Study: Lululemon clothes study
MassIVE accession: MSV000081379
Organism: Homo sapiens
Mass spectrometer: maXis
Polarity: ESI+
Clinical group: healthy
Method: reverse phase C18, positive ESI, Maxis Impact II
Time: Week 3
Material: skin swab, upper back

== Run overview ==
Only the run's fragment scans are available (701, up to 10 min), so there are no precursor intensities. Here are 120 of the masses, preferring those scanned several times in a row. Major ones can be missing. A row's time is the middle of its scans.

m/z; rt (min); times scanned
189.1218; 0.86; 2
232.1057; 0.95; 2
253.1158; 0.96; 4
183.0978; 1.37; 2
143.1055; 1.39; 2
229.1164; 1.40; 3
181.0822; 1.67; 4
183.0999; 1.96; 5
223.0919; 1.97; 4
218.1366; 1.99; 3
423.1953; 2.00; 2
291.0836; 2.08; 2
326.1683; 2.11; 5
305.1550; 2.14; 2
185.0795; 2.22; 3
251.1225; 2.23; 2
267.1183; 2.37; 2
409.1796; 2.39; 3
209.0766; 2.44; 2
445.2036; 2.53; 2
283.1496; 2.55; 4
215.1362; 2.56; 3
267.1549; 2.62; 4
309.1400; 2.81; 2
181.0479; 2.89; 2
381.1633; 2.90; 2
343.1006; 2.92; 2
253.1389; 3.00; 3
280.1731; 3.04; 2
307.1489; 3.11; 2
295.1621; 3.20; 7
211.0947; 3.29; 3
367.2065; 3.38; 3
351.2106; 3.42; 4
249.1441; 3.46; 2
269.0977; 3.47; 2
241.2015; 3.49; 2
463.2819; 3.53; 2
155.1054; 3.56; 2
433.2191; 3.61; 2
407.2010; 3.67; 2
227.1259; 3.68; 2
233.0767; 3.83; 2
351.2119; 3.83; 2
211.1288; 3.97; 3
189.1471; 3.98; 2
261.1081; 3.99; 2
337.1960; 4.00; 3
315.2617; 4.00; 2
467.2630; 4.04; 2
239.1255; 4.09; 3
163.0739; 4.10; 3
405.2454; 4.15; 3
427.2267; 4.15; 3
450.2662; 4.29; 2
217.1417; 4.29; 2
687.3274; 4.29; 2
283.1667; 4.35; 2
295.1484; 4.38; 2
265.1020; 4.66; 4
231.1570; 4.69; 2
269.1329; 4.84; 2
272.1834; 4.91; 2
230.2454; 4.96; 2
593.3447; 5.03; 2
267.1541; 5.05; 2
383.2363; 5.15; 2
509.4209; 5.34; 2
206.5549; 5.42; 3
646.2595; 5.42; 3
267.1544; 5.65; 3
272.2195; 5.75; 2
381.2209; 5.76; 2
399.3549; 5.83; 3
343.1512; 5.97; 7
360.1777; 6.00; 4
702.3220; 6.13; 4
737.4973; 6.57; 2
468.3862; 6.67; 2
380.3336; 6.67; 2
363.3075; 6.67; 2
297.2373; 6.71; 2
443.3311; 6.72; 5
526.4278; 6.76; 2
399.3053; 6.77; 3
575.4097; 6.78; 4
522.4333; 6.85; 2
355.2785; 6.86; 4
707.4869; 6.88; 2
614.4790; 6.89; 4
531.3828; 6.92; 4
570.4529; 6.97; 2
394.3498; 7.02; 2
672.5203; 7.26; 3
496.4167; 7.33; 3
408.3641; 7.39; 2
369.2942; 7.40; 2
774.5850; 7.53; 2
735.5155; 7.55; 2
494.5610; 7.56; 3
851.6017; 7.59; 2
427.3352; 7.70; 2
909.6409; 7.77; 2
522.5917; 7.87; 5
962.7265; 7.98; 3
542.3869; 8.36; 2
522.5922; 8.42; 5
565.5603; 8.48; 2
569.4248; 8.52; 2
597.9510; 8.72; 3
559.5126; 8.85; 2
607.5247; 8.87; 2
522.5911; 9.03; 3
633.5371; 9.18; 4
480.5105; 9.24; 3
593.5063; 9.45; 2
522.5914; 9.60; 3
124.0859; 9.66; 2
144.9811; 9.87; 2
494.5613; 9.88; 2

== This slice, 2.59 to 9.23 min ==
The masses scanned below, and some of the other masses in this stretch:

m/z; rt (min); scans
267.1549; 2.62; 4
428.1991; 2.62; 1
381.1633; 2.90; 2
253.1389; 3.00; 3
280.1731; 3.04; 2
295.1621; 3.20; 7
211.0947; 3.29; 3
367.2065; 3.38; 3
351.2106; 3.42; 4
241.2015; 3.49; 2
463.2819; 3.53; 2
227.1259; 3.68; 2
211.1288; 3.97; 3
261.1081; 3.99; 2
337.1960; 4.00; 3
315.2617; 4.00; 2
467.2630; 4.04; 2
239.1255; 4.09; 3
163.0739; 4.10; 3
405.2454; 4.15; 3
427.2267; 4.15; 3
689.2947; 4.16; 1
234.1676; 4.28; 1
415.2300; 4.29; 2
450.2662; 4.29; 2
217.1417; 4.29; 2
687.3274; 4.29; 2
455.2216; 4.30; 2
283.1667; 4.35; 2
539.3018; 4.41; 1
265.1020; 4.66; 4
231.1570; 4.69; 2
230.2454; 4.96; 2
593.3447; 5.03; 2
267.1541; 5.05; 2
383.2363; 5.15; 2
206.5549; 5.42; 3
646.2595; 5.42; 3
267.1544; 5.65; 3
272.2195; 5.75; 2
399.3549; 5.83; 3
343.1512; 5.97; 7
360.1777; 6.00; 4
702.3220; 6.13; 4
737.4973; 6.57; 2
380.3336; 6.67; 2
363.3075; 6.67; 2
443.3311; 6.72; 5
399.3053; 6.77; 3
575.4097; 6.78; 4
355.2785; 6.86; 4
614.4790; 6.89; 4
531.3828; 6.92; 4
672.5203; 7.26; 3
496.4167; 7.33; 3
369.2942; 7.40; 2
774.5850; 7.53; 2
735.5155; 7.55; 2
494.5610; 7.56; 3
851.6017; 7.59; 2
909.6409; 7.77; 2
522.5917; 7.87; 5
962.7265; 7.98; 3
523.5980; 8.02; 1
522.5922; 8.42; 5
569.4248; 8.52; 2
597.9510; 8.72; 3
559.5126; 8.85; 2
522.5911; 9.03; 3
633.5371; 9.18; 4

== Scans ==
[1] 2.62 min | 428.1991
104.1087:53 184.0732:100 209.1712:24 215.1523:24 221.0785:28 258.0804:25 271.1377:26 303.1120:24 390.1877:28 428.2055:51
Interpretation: Tentatively the lipid LPC 9:1;O2 (C17H34NO9P, [M+H]+). A better scan would help confirm this.

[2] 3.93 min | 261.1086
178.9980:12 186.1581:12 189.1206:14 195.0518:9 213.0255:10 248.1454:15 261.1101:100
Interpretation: Ion formula probably C13H18NaO4+. Another ion of the same compound would help confirm this.

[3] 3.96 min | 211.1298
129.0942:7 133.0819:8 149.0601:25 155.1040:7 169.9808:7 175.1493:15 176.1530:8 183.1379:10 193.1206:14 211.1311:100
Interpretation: Neutral losses: H2O to 193.1206, C6H6 to 133.0819. Ion formula C10H20NaO3+; adduct and structure open. Another ion of the same compound would help confirm this.

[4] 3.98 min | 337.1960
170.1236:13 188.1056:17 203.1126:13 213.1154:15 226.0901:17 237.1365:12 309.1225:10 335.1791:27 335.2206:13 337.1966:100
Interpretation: Ion formula probably C15H25N6O3+. A better scan would help confirm this.

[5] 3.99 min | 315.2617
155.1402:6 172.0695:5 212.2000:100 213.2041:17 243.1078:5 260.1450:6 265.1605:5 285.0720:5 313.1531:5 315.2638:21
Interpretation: Tentatively 2-[3-(decanoylamino)propyl-dimethylazaniumyl]acetate, CCCCCCCCCC(=O)NCCC[N+](C)(C)CC(=O)[O-] (C17H34N2O3, [M+H]+). A better scan would help confirm this.
Possible structures for C17H34N2O3 [M+H]+ (probability):
0.61 2-[3-(decanoylamino)propyl-dimethylazaniumyl]acetate, CCCCCCCCCC(=O)NCCC[N+](C)(C)CC(=O)[O-]
0.39 not listed

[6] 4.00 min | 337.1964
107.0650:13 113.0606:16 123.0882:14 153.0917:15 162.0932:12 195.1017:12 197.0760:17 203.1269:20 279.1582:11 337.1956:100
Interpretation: [M+H]+ of C15H24N6O3, probably C1CN(c2nc(N3CCOCC3)nc(N3CCOCC3)n2)CCO1. A better scan would help confirm this.
Possible structures for C15H24N6O3 [M+H]+ (probability):
0.70 C1CN(c2nc(N3CCOCC3)nc(N3CCOCC3)n2)CCO1
0.30 not listed

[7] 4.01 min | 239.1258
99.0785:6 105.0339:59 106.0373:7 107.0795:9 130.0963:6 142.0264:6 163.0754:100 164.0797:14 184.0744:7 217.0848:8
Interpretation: Likely formula C13H18O4 ([M+H]+, ion C13H19O4+). Class: Benzene and substituted derivatives. A better scan would help confirm this.
Possible structures for C13H18O4 [M+H]+ (probability):
0.17 1-(2-hydroxypropoxy)propan-2-yl benzoate, CC(O)COCC(C)OC(=O)c1ccccc1
0.08 1-(1-hydroxypropan-2-yloxy)propan-2-yl benzoate, CC(CO)OCC(C)OC(=O)c1ccccc1
0.08 2-(2-hydroxypropoxy)propyl benzoate, CC(O)COC(C)COC(=O)c1ccccc1
0.05 3-(3-hydroxypropoxy)propyl benzoate, O=C(OCCCOCCCO)c1ccccc1
0.04 2-(1-hydroxypropan-2-yloxy)propyl benzoate, CC(CO)OC(C)COC(=O)c1ccccc1
0.58 not listed

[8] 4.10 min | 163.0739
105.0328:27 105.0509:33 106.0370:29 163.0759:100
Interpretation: Ion formula C10H11O2+; adduct and structure open. A better scan would help confirm this.

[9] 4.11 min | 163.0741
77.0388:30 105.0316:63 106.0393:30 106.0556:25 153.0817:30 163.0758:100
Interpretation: Ion formula C10H11O2+; adduct and structure open. A better scan would help confirm this.

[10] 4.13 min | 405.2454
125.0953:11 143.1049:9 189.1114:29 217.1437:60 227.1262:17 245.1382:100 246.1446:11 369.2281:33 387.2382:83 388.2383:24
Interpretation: Neutral losses: H2O to 387.2382, 2 H2O to 369.2281. Ion formula probably C20H37O8+.

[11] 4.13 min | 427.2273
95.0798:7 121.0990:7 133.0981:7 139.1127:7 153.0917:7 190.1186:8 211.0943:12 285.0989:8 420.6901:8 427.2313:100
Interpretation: Ion formula C20H36NaO8+; adduct and structure open. Another ion of the same compound would help confirm this.

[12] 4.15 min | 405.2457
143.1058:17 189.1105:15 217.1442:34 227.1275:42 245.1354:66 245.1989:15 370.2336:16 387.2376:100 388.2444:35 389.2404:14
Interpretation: Neutral losses: H2O to 387.2376. Ion formula probably C20H37O8+.

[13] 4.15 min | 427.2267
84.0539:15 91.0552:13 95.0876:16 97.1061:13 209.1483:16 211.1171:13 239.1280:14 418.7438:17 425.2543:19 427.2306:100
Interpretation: Ion formula probably C20H36NaO8+. Another ion of the same compound would help confirm this.

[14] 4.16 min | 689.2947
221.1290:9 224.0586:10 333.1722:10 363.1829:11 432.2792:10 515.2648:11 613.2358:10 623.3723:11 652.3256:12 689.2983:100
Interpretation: Likely formula C30H50O16 ([M+Na]+, ion C30H50NaO16+). Class: Carboxylic acids and derivatives. Another ion of the same compound would help confirm this.

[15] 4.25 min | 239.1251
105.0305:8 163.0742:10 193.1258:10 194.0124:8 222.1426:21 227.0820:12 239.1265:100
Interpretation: Ion formula probably C13H19O4+. A better scan would help confirm this.

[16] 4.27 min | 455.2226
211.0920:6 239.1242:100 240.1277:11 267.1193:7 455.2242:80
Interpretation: Ion formula probably C21H36NaO9+.

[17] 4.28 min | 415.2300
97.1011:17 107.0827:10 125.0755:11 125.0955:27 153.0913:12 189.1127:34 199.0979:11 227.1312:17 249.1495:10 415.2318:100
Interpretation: Ion formula C21H35O8+; adduct and structure open. A better scan would help confirm this.

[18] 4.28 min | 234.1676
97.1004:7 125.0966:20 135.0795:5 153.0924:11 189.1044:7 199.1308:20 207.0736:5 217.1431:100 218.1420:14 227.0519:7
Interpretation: Neutral losses: NH3 to 217.1431, H2O + NH3 to 199.1308. Tentatively azelaic acid monoethyl ester, CCOC(=O)CCCCCCCC(=O)O (C11H20O4, [M+NH4]+).
Possible structures for C11H20O4 [M+NH4]+ (probability):
0.60 azelaic acid monoethyl ester, CCOC(=O)CCCCCCCC(=O)O
0.40 not listed

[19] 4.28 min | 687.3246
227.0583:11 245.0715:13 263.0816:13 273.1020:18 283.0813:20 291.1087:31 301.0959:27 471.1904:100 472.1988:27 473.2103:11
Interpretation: No formula scored well. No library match.

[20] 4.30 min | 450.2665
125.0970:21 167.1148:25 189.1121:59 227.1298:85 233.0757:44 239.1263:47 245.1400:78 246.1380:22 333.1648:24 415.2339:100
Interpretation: Neutral losses: H2O + NH3 to 415.2339. Ion formula probably C21H40NO9+.

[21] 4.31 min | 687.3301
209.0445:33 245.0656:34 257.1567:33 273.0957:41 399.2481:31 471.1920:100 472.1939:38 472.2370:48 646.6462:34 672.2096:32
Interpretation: Formula candidates: C32H51N2O14+, score 0.18. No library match.

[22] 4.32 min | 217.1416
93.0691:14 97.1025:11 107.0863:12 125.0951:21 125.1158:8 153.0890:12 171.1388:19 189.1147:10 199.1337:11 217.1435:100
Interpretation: Elutes with scan 18, and the two masses fit one molecule, C11H20O4, as [M+NH4]+ there and [M+H]+ here. The ion is then C11H21O4+.
Possible structures for C11H20O4 [M+H]+ (probability):
0.34 azelaic acid monoethyl ester, CCOC(=O)CCCCCCCC(=O)O
0.66 not listed

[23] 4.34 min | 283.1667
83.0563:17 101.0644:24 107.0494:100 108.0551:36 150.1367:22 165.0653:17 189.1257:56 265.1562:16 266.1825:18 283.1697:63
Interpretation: Neutral losses: H2O to 265.1562. Ion formula C19H23O2+; adduct and structure open. A better scan would help confirm this.

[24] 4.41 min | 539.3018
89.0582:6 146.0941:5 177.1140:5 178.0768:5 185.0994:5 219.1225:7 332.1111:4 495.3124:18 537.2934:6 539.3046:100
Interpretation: Neutral losses: CO2 to 495.3124. By mass alone: 89.0582 C4H9O2+. Commonly read as 89.0582 (polyethylene glycol unit), though other structures fit. No formula scored well. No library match.

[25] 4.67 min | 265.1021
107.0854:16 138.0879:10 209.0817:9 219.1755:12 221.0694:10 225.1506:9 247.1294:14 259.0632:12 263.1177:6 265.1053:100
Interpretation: Ion formula probably C12H18NaO5+. Another ion of the same compound would help confirm this.

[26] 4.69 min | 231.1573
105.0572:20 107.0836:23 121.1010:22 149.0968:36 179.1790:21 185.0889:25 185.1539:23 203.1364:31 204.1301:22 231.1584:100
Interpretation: Neutral losses: CH2O2 to 185.1539. Ion formula C12H23O4+; adduct and structure open. A better scan would help confirm this.

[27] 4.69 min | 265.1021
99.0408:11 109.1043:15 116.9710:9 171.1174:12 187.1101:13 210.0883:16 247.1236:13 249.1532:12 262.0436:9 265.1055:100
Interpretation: Ion formula probably C12H18NaO5+. Another ion of the same compound would help confirm this.

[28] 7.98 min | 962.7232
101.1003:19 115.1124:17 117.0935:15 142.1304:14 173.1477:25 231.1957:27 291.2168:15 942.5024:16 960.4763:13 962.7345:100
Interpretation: No formula scored well. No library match.

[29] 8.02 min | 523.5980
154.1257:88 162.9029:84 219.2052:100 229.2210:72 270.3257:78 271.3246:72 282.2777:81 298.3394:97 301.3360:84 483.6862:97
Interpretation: Ion formula probably C36H76N+. The selected precursor is its M+1 isotope peak.

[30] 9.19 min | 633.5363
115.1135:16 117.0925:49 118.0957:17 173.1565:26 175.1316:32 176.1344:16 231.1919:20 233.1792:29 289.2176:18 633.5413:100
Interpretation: By mass alone: 115.1135 C7H15O+. No formula scored well. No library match.

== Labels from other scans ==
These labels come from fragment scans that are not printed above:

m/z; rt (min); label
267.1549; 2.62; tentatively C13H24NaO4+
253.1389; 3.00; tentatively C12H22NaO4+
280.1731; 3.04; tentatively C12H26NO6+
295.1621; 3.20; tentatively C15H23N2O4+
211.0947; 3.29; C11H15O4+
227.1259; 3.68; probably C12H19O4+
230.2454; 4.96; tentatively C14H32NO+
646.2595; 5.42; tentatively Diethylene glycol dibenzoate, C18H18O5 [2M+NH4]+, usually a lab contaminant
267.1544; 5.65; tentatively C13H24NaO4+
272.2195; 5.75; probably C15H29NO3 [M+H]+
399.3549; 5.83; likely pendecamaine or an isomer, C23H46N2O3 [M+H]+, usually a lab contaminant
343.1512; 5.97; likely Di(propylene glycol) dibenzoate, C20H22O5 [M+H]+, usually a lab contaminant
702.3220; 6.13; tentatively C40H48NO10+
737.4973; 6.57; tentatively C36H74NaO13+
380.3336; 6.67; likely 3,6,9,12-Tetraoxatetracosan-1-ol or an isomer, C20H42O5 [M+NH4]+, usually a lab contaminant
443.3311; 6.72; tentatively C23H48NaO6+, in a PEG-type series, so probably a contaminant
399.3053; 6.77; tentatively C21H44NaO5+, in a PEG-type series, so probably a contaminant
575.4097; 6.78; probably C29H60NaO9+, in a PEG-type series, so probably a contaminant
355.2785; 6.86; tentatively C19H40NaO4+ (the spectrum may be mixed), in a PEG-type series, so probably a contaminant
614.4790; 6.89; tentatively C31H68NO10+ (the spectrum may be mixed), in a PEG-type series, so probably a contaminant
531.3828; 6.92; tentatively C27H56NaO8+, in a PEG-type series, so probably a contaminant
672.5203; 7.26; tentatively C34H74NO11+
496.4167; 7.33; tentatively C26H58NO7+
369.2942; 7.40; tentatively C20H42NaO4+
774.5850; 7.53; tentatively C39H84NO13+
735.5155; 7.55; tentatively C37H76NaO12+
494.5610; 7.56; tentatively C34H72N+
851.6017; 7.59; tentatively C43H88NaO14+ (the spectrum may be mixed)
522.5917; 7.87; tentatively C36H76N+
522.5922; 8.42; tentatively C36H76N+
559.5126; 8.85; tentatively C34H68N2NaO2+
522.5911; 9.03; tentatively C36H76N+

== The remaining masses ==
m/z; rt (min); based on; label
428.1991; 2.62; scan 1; tentatively LPC 9:1;O2, C17H34NO9P [M+H]+
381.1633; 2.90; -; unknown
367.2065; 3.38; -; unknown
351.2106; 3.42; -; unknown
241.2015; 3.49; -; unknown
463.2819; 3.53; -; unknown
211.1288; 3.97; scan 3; probably C10H20NaO3+
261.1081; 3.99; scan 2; tentatively C13H18NaO4+
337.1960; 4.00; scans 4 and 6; likely C1CN(c2nc(N3CCOCC3)nc(N3CCOCC3)n2)CCO1, C15H24N6O3 [M+H]+, usually a lab contaminant
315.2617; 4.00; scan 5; tentatively 2-[3-(decanoylamino)propyl-dimethylazaniumyl]acetate, C17H34N2O3 [M+H]+, usually a lab contaminant
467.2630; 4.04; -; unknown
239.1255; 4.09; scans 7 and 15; probably C13H18O4 [M+H]+
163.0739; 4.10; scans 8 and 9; probably C10H11O2+
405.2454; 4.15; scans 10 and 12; tentatively C20H37O8+
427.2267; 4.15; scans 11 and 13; probably C20H36NaO8+
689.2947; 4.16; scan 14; probably C30H50O16 [M+Na]+
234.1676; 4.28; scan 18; tentatively azelaic acid monoethyl ester, C11H20O4 [M+NH4]+
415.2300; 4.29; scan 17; probably C21H35O8+
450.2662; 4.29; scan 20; tentatively C21H40NO9+
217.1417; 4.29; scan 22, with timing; probably [M+H]+ of the molecule that gives 234.1676 (tentatively azelaic acid monoethyl ester)
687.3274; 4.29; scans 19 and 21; unknown
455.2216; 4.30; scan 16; tentatively C21H36NaO9+
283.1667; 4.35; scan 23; probably C19H23O2+
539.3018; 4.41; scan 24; unknown
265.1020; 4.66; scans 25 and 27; tentatively C12H18NaO5+
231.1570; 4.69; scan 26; probably C12H23O4+
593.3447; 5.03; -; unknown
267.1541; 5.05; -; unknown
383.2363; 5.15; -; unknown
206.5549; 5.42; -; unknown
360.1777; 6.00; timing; probably [M+NH4]+ of the molecule that gives 343.1512 (likely Di(propylene glycol) dibenzoate), usually a lab contaminant
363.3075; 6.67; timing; probably [M+H]+ of the molecule that gives 380.3336 (likely 3,6,9,12-Tetraoxatetracosan-1-ol or an isomer), usually a lab contaminant
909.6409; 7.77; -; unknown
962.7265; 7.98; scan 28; unknown
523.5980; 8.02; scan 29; perhaps an isotope peak of C36H76N+
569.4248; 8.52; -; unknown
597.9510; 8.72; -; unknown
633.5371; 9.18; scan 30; unknown

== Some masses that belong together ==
- At 4.28 min, 2 masses probably come from one molecule, tentatively azelaic acid monoethyl ester (C11H20O4): 234.1676 [M+NH4]+ and 217.1417 [M+H]+.
- At 5.97 min, 2 masses probably come from one molecule, likely Di(propylene glycol) dibenzoate (C20H22O5), usually a lab contaminant: 343.1512 [M+H]+ and 360.1777 [M+NH4]+.
- At 6.67 min, 2 masses probably come from one molecule, likely 3,6,9,12-Tetraoxatetracosan-1-ol or an isomer (C20H42O5), usually a lab contaminant: 380.3336 [M+NH4]+ and 363.3075 [M+H]+.